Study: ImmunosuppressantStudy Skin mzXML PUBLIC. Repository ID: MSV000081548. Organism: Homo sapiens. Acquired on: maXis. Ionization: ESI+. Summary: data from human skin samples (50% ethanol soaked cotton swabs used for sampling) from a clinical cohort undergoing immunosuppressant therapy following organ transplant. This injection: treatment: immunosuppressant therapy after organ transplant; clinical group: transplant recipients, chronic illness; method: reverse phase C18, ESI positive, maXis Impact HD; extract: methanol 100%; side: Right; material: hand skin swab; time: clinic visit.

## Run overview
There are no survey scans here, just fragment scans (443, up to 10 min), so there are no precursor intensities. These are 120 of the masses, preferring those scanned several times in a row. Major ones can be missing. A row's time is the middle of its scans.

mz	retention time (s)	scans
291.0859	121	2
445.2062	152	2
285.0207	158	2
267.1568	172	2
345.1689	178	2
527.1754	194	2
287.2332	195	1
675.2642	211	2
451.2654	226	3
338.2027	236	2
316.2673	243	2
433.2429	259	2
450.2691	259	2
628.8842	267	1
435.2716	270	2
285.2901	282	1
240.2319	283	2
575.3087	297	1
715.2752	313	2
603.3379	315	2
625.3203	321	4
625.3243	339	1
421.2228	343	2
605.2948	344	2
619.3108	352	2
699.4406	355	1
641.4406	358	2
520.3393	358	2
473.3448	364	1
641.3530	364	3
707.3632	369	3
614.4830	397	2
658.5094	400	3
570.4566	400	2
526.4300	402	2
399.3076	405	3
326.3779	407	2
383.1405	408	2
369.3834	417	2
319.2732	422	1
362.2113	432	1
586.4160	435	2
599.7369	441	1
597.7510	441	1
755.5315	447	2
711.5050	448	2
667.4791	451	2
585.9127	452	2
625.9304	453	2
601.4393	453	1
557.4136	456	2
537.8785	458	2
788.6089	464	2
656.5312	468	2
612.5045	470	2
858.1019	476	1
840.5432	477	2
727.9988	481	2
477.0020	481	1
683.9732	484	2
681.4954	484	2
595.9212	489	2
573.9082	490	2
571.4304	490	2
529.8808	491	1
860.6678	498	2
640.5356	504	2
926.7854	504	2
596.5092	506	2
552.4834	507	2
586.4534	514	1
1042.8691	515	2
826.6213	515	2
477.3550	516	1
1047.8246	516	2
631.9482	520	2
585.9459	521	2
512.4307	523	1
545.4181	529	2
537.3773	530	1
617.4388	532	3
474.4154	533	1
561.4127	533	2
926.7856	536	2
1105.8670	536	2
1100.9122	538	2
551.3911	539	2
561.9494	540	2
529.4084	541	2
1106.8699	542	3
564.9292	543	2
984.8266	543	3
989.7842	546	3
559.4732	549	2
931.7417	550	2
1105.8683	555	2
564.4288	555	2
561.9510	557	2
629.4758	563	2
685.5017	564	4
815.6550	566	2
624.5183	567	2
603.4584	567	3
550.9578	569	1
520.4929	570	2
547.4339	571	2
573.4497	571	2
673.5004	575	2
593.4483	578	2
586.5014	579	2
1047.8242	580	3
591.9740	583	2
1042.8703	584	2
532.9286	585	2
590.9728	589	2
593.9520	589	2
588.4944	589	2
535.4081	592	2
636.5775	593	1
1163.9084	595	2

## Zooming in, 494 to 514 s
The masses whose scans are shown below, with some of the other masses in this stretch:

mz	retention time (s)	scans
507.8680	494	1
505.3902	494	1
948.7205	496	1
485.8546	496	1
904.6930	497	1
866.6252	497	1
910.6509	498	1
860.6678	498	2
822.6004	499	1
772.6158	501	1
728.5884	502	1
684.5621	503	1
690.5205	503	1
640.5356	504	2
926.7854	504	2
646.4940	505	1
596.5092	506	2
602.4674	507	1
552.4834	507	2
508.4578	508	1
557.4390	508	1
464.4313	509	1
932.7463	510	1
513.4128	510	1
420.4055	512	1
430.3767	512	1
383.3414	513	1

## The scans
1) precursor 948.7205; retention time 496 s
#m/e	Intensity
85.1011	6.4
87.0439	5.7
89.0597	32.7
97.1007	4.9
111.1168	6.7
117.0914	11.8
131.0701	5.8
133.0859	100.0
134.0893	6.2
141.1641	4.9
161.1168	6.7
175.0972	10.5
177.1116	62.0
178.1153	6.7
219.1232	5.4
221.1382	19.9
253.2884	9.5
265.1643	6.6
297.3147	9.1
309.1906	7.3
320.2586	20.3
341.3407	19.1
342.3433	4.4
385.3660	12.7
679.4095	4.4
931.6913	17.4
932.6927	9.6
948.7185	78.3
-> Ion formula probably C48H102NO16+. Estimated probability 0.67.
Peak formulas, by exact mass: 948.7185: C48H102NO16+ precursor; 932.6927: C47H98NO16+; 931.6913: C48H99O16+; 679.4095: C30H63O16+; 385.3660: C24H49O3+; 341.3407: C22H45O2+; 320.2586: C20H34NO2+; 309.1906: C14H29O7+; 297.3147: C20H41O+; 265.1643: C12H25O6+; 253.2884: C18H37+; 221.1382: C10H21O5+; 219.1232: C10H19O5+; 175.0972: C8H15O4+; 161.1168: C8H17O3+; 141.1641: C10H21+; 131.0701: C6H11O3+; 117.0914: C6H13O2+; 111.1168: C8H15+; 97.1007: C7H13+; 89.0597: C4H9O2+; 87.0439: C4H7O2+; 85.1011: C6H13+

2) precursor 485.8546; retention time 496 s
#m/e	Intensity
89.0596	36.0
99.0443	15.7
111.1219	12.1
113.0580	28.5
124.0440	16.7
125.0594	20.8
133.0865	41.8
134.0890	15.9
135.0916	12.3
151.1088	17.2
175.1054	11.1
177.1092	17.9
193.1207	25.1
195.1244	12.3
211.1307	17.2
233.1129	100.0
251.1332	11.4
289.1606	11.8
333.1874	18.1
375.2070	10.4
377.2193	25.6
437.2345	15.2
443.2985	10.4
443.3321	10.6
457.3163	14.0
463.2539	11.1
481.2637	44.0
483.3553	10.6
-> Small ions: 135.0916 C8H11N2+, 89.0596 C4H9O2+. Commonly read as 89.0596 (polyethylene glycol unit), though other structures fit.

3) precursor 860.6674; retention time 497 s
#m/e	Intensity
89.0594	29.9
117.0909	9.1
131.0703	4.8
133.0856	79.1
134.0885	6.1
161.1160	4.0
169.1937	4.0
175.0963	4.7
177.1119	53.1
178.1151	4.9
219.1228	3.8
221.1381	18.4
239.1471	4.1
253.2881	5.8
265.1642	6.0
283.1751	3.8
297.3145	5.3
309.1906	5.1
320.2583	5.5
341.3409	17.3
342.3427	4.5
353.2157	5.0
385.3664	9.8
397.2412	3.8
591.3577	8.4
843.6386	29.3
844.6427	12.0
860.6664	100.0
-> Ion C44H94NO14+, likely [M+NH4]+ of C44H90O14; structure open. Estimated probability 0.74.
Peak formulas, by exact mass: 860.6664: C44H94NO14+ precursor; 843.6386: C44H91O14+; 591.3577: C26H55O14+; 397.2412: C18H37O9+; 385.3664: C24H49O3+; 353.2157: C16H33O8+; 341.3409: C22H45O2+; 320.2583: C20H34NO2+; 309.1906: C14H29O7+; 297.3145: C20H41O+; 283.1751: C12H27O7+; 265.1642: C12H25O6+; 253.2881: C18H37+; 221.1381: C10H21O5+; 219.1228: C10H19O5+; 175.0963: C8H15O4+; 131.0703: C6H11O3+; 117.0909: C6H13O2+; 89.0594: C4H9O2+
Structure candidates for C44H90O14 [M+NH4]+, most likely first: CCCCCCCCCCCCCCCCCCOCCOCCOCCOCCOCCOCCOCCOCCOCCOCCOCCOCCOCCO: 0.33; none of these: 0.67

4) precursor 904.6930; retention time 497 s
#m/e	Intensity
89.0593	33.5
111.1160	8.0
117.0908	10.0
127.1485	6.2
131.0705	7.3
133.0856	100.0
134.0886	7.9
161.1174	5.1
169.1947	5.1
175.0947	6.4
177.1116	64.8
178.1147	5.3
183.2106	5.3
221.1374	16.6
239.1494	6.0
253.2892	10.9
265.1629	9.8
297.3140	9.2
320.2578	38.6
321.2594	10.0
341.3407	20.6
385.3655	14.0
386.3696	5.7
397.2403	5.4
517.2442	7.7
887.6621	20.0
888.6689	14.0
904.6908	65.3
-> Ion formula probably C46H98NO15+. Estimated probability 0.78.
Peak formulas, by exact mass: 904.6908: C46H98NO15+ precursor; 887.6621: C46H95O15+; 385.3655: C24H49O3+; 341.3407: C22H45O2+; 320.2578: C20H34NO2+; 297.3140: C20H41O+; 253.2892: C18H37+; 239.1494: C10H23O6+; 221.1374: C10H21O5+; 183.2106: C13H27+; 169.1947: C12H25+; 161.1174: C8H17O3+; 131.0705: C6H11O3+; 127.1485: C9H19+; 117.0908: C6H13O2+; 111.1160: C8H15+; 89.0593: C4H9O2+

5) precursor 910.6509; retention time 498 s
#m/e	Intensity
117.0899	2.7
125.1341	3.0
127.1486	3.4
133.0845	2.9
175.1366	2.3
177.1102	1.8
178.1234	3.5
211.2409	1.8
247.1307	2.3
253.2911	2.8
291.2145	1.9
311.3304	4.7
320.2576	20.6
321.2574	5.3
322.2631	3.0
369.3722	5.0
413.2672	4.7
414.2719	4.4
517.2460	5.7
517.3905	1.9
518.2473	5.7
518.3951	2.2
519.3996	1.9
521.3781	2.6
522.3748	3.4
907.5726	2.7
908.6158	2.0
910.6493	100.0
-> Small ions: 127.1486 C9H19+.

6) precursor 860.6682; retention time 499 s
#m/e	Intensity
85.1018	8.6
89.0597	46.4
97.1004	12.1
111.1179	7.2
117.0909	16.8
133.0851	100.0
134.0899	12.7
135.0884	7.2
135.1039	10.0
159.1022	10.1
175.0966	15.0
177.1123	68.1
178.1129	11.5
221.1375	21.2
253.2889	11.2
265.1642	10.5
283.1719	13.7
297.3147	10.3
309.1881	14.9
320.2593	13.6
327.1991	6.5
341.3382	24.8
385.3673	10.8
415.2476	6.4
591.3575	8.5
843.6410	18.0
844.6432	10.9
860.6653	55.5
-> Ion C44H94NO14+, likely [M+NH4]+ of C44H90O14; structure open. Estimated probability 0.72.
Peak formulas, by exact mass: 860.6653: C44H94NO14+ precursor; 843.6410: C44H91O14+; 591.3575: C26H55O14+; 415.2476: C25H35O5+; 385.3673: C24H49O3+; 320.2593: C20H34NO2+; 297.3147: C20H41O+; 265.1642: C12H25O6+; 253.2889: C18H37+; 221.1375: C10H21O5+; 175.0966: C8H15O4+; 159.1022: C8H15O3+; 117.0909: C6H13O2+; 111.1179: C8H15+; 97.1004: C7H13+; 89.0597: C4H9O2+; 85.1018: C6H13+
Structure candidates for C44H90O14 [M+NH4]+, most likely first: CCCCCCCCCCCCCCCCCCOCCOCCOCCOCCOCCOCCOCCOCCOCCOCCOCCOCCOCCO: 0.33; none of these: 0.67

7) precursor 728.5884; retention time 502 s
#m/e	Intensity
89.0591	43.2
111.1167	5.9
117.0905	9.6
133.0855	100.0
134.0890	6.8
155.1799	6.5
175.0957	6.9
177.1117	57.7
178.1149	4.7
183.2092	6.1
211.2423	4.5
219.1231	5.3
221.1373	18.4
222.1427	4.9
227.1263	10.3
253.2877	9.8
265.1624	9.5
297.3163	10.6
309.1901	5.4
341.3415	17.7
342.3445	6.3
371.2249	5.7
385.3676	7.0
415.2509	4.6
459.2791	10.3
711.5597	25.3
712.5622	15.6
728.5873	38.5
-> [M+NH4]+ of C38H78O11; a weak lead is CCCCCCCCCCCCCCCCCCOCCOCCOCCOCCOCCOCCOCCOCCOCCOCCO or something close to it. Estimated probability 0.52. Likely class: Organooxygen compounds.
Peak formulas, by exact mass: 728.5873: C38H82NO11+ precursor; 711.5597: C38H79O11+; 459.2791: C20H43O11+; 385.3676: C24H49O3+; 341.3415: C22H45O2+; 309.1901: C14H29O7+; 297.3163: C20H41O+; 253.2877: C18H37+; 219.1231: C10H19O5+; 211.2423: C15H31+; 175.0957: C8H15O4+; 155.1799: C11H23+; 117.0905: C6H13O2+; 111.1167: C8H15+
Structure candidates for C38H78O11 [M+NH4]+, most likely first: CCCCCCCCCCCCCCCCCCOCCOCCOCCOCCOCCOCCOCCOCCOCCOCCO: 0.38; none of these: 0.62

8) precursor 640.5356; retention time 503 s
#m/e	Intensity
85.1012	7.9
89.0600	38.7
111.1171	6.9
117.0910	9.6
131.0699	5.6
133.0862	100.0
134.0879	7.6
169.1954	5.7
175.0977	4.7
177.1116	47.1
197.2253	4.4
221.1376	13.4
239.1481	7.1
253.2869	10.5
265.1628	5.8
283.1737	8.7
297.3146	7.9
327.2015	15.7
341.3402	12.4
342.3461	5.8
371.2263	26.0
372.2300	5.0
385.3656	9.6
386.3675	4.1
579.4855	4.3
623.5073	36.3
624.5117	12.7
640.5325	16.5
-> Ion C34H74NO9+, likely [M+NH4]+ of C34H70O9; structure open. Estimated probability 0.95. Likely class: Organooxygen compounds.
Peak formulas, by exact mass: 640.5325: C34H74NO9+ precursor; 623.5073: C34H71O9+; 579.4855: C32H67O8+; 371.2263: C16H35O9+; 341.3402: C22H45O2+; 327.2015: C14H31O8+; 297.3146: C20H41O+; 283.1737: C12H27O7+; 239.1481: C10H23O6+; 197.2253: C14H29+; 175.0977: C8H15O4+; 169.1954: C12H25+; 131.0699: C6H11O3+; 117.0910: C6H13O2+; 111.1171: C8H15+; 85.1012: C6H13+
Structure candidates for C34H70O9 [M+NH4]+, most likely first: CCCCCCCCCCCCCCCCCCOCCOCCOCCOCCOCCOCCOCCOCCO: 0.43; none of these: 0.57

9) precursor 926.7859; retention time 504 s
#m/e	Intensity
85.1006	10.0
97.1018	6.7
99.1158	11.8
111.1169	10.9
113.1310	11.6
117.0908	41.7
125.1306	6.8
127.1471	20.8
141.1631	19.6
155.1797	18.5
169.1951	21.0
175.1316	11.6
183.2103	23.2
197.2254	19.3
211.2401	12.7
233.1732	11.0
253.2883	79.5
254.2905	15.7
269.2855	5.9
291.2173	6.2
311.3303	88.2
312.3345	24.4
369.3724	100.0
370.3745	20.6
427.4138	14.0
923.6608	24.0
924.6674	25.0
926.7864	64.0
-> Ion formula probably C51H108NO12+. Estimated probability 0.67.
Peak formulas, by exact mass: 926.7864: C51H108NO12+ precursor; 427.4138: C27H55O3+; 369.3724: C24H49O2+; 311.3303: C21H43O+; 291.2173: C15H31O5+; 269.2855: C18H37O+; 253.2883: C18H37+; 197.2254: C14H29+; 183.2103: C13H27+; 169.1951: C12H25+; 155.1797: C11H23+; 141.1631: C10H21+; 117.0908: C6H13O2+; 111.1169: C8H15+; 99.1158: C7H15+; 97.1018: C7H13+; 85.1006: C6H13+
Structure candidates for C51H104O12 [M+NH4]+, most likely first: CCCCCCCCCCCCCCCCCCOCC(C)OCC(C)OCC(C)OCC(C)OCC(C)OCC(C)OCC(C)OCC(C)OCC(C)OCC(C)OCC(C)O (in silico): 0.13; none of these: 0.87

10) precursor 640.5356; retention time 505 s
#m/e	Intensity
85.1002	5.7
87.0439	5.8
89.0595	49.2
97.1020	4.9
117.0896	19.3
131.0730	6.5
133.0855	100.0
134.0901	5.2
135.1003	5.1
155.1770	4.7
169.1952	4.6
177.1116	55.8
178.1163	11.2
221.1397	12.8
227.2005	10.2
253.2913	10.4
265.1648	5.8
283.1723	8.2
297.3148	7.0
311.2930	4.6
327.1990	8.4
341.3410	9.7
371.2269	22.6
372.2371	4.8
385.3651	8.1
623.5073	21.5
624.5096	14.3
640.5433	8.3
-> [M+NH4]+ of C34H70O9; a weak lead is CCCCCCCCCCCCCCCCCCOCCOCCOCCOCCOCCOCCOCCOCCO or something close to it. Estimated probability 0.51.
Peak formulas, by exact mass: 640.5433: C34H74NO9+ precursor; 623.5073: C34H71O9+; 371.2269: C16H35O9+; 341.3410: C22H45O2+; 311.2930: C20H39O2+; 297.3148: C20H41O+; 265.1648: C12H25O6+; 227.2005: C14H27O2+; 169.1952: C12H25+; 97.1020: C7H13+; 87.0439: C4H7O2+; 85.1002: C6H13+

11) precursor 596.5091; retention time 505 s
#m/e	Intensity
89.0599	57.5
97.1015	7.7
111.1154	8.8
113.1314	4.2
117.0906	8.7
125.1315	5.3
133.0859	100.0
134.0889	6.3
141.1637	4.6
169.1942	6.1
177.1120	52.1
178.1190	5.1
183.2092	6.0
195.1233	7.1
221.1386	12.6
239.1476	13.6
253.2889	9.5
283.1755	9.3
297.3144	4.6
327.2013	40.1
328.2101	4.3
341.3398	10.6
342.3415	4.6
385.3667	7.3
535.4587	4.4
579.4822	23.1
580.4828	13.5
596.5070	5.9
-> [M+NH4]+ of C32H66O8; a weak lead is CCCCCCCCCCCCCCCCCCOCCOCCOCCOCCOCCOCCOCCO or something close to it. Estimated probability 0.51. Likely class: Organooxygen compounds.
Peak formulas, by exact mass: 596.5070: C32H70NO8+ precursor; 579.4822: C32H67O8+; 535.4587: C30H63O7+; 327.2013: C14H31O8+; 297.3144: C20H41O+; 283.1755: C12H27O7+; 253.2889: C18H37+; 239.1476: C10H23O6+; 195.1233: C8H19O5+; 169.1942: C12H25+; 141.1637: C10H21+; 125.1315: C9H17+; 117.0906: C6H13O2+; 97.1015: C7H13+

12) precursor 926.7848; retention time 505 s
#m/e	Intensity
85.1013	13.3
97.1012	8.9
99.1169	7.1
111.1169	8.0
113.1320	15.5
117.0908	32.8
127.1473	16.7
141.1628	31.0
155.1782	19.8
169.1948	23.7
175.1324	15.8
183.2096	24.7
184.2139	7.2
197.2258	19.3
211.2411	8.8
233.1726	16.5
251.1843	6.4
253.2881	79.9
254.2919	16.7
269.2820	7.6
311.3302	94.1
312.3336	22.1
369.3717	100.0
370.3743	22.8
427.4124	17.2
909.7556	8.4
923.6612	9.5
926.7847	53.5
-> Ion formula probably C51H108NO12+. Estimated probability 0.67.
Peak formulas, by exact mass: 926.7847: C51H108NO12+ precursor; 909.7556: C51H105O12+; 427.4124: C27H55O3+; 369.3717: C24H49O2+; 311.3302: C21H43O+; 253.2881: C18H37+; 251.1843: C12H27O5+; 211.2411: C15H31+; 197.2258: C14H29+; 183.2096: C13H27+; 175.1324: C9H19O3+; 169.1948: C12H25+; 141.1628: C10H21+; 127.1473: C9H19+; 117.0908: C6H13O2+; 113.1320: C8H17+; 111.1169: C8H15+; 99.1169: C7H15+; 97.1012: C7H13+; 85.1013: C6H13+
Structure candidates for C51H104O12 [M+NH4]+, most likely first: CCCCCCCCCCCCCCCCCCOCC(C)OCC(C)OCC(C)OCC(C)OCC(C)OCC(C)OCC(C)OCC(C)OCC(C)OCC(C)OCC(C)O (in silico): 0.13; none of these: 0.87

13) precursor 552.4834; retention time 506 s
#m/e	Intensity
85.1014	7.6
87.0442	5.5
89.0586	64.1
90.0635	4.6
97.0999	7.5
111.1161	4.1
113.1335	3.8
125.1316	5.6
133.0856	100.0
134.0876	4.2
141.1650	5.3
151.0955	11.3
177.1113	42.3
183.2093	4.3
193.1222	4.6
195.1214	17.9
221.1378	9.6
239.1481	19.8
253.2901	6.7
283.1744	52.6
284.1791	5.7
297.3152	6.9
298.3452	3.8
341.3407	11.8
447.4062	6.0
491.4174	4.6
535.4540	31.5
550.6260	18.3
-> [M+NH4]+ of C30H62O7; a weak lead is CCCCCCCCCCCCCCCCCCOCCOCCOCCOCCOCCOCCO or something close to it. Estimated probability 0.51. Likely class: Organooxygen compounds.
Peak formulas, by exact mass: 535.4540: C30H63O7+; 447.4062: C26H55O5+; 297.3152: C20H41O+; 283.1744: C12H27O7+; 253.2901: C18H37+; 239.1481: C10H23O6+; 193.1222: C12H17O2+; 151.0955: C6H15O4+; 125.1316: C9H17+; 111.1161: C8H15+; 87.0442: C4H7O2+; 85.1014: C6H13+
Structure candidates for C30H62O7 [M+NH4]+, most likely first: CCCCCCCCCCCCCCCCCCOCCOCCOCCOCCOCCOCCO: 0.38; none of these: 0.62

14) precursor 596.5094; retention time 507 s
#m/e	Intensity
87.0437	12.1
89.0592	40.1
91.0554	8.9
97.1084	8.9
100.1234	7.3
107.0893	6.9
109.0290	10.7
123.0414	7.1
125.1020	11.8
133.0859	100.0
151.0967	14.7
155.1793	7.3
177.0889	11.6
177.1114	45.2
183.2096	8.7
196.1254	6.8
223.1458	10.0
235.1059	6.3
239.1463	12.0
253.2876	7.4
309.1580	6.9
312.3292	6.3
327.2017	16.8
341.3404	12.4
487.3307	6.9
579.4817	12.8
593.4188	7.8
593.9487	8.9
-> Ion formula probably C32H70NO8+. Estimated probability 0.65.
Peak formulas, by exact mass: 579.4817: C32H67O8+; 327.2017: C14H31O8+; 253.2876: C18H37+; 183.2096: C13H27+; 155.1793: C11H23+; 151.0967: C6H15O4+; 109.0290: C6H5O2+; 87.0437: C4H7O2+
Structure candidates for C32H66O8 [M+NH4]+, most likely first: CCCCCCCCCCCCCCCCCCOCCOCCOCCOCCOCCOCCOCCO: 0.27; none of these: 0.73

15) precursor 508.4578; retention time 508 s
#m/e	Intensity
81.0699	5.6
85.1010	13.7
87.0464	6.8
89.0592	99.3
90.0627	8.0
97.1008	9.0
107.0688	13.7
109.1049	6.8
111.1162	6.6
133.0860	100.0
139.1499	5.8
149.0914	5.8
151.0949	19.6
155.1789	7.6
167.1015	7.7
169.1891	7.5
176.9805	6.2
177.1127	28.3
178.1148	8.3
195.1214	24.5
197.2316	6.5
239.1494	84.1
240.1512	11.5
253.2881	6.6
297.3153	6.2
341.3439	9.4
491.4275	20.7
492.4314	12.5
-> Ion C28H62NO6+, likely [M+NH4]+ of C28H58O6; structure open. Estimated probability 0.94.
Peak formulas, by exact mass: 253.2881: C18H37+; 239.1494: C10H23O6+; 155.1789: C11H23+; 111.1162: C8H15+; 97.1008: C7H13+; 85.1010: C6H13+; 81.0699: C6H9+
Structure candidates for C28H58O6 [M+NH4]+, most likely first: 2-[2-[2-[2-(2-octadecoxyethoxy)ethoxy]ethoxy]ethoxy]ethanol, CCCCCCCCCCCCCCCCCCOCCOCCOCCOCCOCCO: 0.44; none of these: 0.56

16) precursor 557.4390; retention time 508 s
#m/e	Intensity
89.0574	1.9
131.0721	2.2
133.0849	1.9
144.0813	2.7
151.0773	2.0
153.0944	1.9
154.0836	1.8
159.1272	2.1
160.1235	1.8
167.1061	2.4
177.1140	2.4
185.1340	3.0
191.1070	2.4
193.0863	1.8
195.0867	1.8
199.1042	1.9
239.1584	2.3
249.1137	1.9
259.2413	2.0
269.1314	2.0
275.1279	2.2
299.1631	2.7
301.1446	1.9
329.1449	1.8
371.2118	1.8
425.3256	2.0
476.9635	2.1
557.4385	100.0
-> Appears at about the same time as scan 13, and the two masses fit one molecule, C30H62O7, as [M+NH4]+ there and [M+Na]+ here. So this ion is probably C30H62NaO7+.

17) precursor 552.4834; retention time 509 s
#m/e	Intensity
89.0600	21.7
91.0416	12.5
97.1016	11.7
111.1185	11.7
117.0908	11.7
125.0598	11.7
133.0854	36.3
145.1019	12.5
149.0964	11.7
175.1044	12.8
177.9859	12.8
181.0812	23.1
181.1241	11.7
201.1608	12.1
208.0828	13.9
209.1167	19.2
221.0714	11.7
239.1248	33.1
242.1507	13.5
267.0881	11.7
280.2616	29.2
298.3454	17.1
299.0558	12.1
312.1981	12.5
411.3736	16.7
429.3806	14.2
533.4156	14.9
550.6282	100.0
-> Ion formula C30H66NO7+; adduct and structure open. This scan alone may not settle the call.

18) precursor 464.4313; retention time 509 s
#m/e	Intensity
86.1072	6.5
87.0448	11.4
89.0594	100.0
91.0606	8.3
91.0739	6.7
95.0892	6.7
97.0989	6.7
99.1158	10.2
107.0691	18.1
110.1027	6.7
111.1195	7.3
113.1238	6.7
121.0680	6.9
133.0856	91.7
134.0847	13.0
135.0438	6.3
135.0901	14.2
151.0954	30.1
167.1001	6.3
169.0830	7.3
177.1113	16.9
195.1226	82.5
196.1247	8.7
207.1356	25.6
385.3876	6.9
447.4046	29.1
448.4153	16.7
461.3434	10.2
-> Ion formula probably C26H58NO5+. This scan alone may not settle the call. Estimated probability 0.72.
Peak formulas, by exact mass: 447.4046: C26H55O5+; 195.1226: C8H19O5+; 99.1158: C7H15+; 87.0448: C4H7O2+
Structure candidates for C26H54O5 [M+NH4]+, most likely first: 2-[2-[2-(2-octadecoxyethoxy)ethoxy]ethoxy]ethanol, CCCCCCCCCCCCCCCCCCOCCOCCOCCOCCO: 0.24; 1-[2-[2-[2-(2-hexoxyethoxy)ethoxy]ethoxy]ethoxy]dodecane, CCCCCCCCCCCCOCCOCCOCCOCCOCCCCCC: 0.05; none of these: 0.71

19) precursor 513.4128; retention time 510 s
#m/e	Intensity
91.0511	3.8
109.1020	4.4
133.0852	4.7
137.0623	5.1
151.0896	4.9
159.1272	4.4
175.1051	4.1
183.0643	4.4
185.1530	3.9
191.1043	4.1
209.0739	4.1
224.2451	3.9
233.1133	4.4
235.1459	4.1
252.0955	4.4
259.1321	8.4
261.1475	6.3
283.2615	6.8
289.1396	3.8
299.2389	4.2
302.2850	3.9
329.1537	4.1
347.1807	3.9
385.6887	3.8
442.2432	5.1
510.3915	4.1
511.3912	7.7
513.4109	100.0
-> Elutes with scan 15, and the two masses fit one molecule, C28H58O6, as [M+NH4]+ there and [M+Na]+ here. So this ion is probably C28H58NaO6+.

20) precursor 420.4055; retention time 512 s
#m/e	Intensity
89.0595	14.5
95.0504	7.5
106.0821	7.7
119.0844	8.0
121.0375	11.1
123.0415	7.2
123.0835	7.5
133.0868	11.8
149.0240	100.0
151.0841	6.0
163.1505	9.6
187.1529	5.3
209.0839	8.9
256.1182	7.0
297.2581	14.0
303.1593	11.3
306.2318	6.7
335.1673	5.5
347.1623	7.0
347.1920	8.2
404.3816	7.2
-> Ion formula C24H54NO4+; adduct and structure open. This scan alone may not settle the call.

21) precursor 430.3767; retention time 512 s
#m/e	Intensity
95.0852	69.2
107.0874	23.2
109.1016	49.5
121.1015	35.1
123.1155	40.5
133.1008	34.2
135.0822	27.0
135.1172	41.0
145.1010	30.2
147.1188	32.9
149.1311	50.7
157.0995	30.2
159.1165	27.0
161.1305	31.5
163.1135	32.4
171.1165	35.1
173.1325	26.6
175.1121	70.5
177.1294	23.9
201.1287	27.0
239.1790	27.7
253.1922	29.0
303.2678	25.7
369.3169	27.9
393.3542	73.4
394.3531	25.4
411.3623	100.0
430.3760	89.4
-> Ion C29H49O2+, likely [M+H]+ of C29H48O2; structure open. Estimated probability 0.78. Likely class: Steroids and steroid derivatives. The selected precursor is its M+1 isotope peak.

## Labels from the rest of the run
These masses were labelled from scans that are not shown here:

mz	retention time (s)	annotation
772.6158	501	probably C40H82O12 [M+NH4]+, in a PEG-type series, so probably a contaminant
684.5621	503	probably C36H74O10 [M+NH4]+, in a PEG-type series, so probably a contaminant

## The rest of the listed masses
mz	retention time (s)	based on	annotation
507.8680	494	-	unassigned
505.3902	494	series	likely an ethoxylated polymer, one of a series with steps of C2H4O
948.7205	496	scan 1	tentatively C48H102NO16+
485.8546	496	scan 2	unassigned
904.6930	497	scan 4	tentatively C46H98NO15+
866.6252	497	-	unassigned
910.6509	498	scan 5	unassigned
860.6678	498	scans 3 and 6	probably C44H90O14 [M+NH4]+
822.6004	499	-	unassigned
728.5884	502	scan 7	tentatively CCCCCCCCCCCCCCCCCCOCCOCCOCCOCCOCCOCCOCCOCCOCCOCCO or an isomer, C38H78O11 [M+NH4]+, usually a lab contaminant
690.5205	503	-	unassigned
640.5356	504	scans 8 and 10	tentatively CCCCCCCCCCCCCCCCCCOCCOCCOCCOCCOCCOCCOCCOCCO or an isomer, C34H70O9 [M+NH4]+, usually a lab contaminant
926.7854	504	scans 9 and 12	tentatively C51H108NO12+
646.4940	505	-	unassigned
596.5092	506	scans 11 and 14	tentatively CCCCCCCCCCCCCCCCCCOCCOCCOCCOCCOCCOCCOCCO or an isomer, C32H66O8 [M+NH4]+, usually a lab contaminant
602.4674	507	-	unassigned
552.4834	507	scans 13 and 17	tentatively CCCCCCCCCCCCCCCCCCOCCOCCOCCOCCOCCOCCO or an isomer, C30H62O7 [M+NH4]+, usually a lab contaminant
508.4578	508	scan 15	probably C28H58O6 [M+NH4]+, in a PEG-type series, so probably a contaminant
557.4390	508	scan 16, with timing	probably [M+Na]+ of the molecule that gives 552.4834 (tentatively CCCCCCCCCCCCCCCCCCOCCOCCOCCOCCOCCOCCO or an isomer), usually a lab contaminant
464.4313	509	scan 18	tentatively C26H58NO5+, in a PEG-type series, so probably a contaminant
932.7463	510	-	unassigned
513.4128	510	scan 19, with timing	probably [M+Na]+ of the molecule that gives 508.4578 (C28H58O6), in a PEG-type series, so probably a contaminant
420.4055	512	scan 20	probably C24H54NO4+, in a PEG-type series, so probably a contaminant
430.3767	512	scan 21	perhaps an isotope peak of C29H49O2+
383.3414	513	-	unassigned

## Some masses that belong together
- At 507 s, 2 masses probably come from one molecule, tentatively CCCCCCCCCCCCCCCCCCOCCOCCOCCOCCOCCOCCO or an isomer (C30H62O7), usually a lab contaminant: 552.4834 [M+NH4]+ and 557.4390 [M+Na]+.
- At 508 s, 2 masses probably come from one molecule, C28H58O6, in a PEG-type series, so probably a contaminant: 508.4578 [M+NH4]+ and 513.4128 [M+Na]+.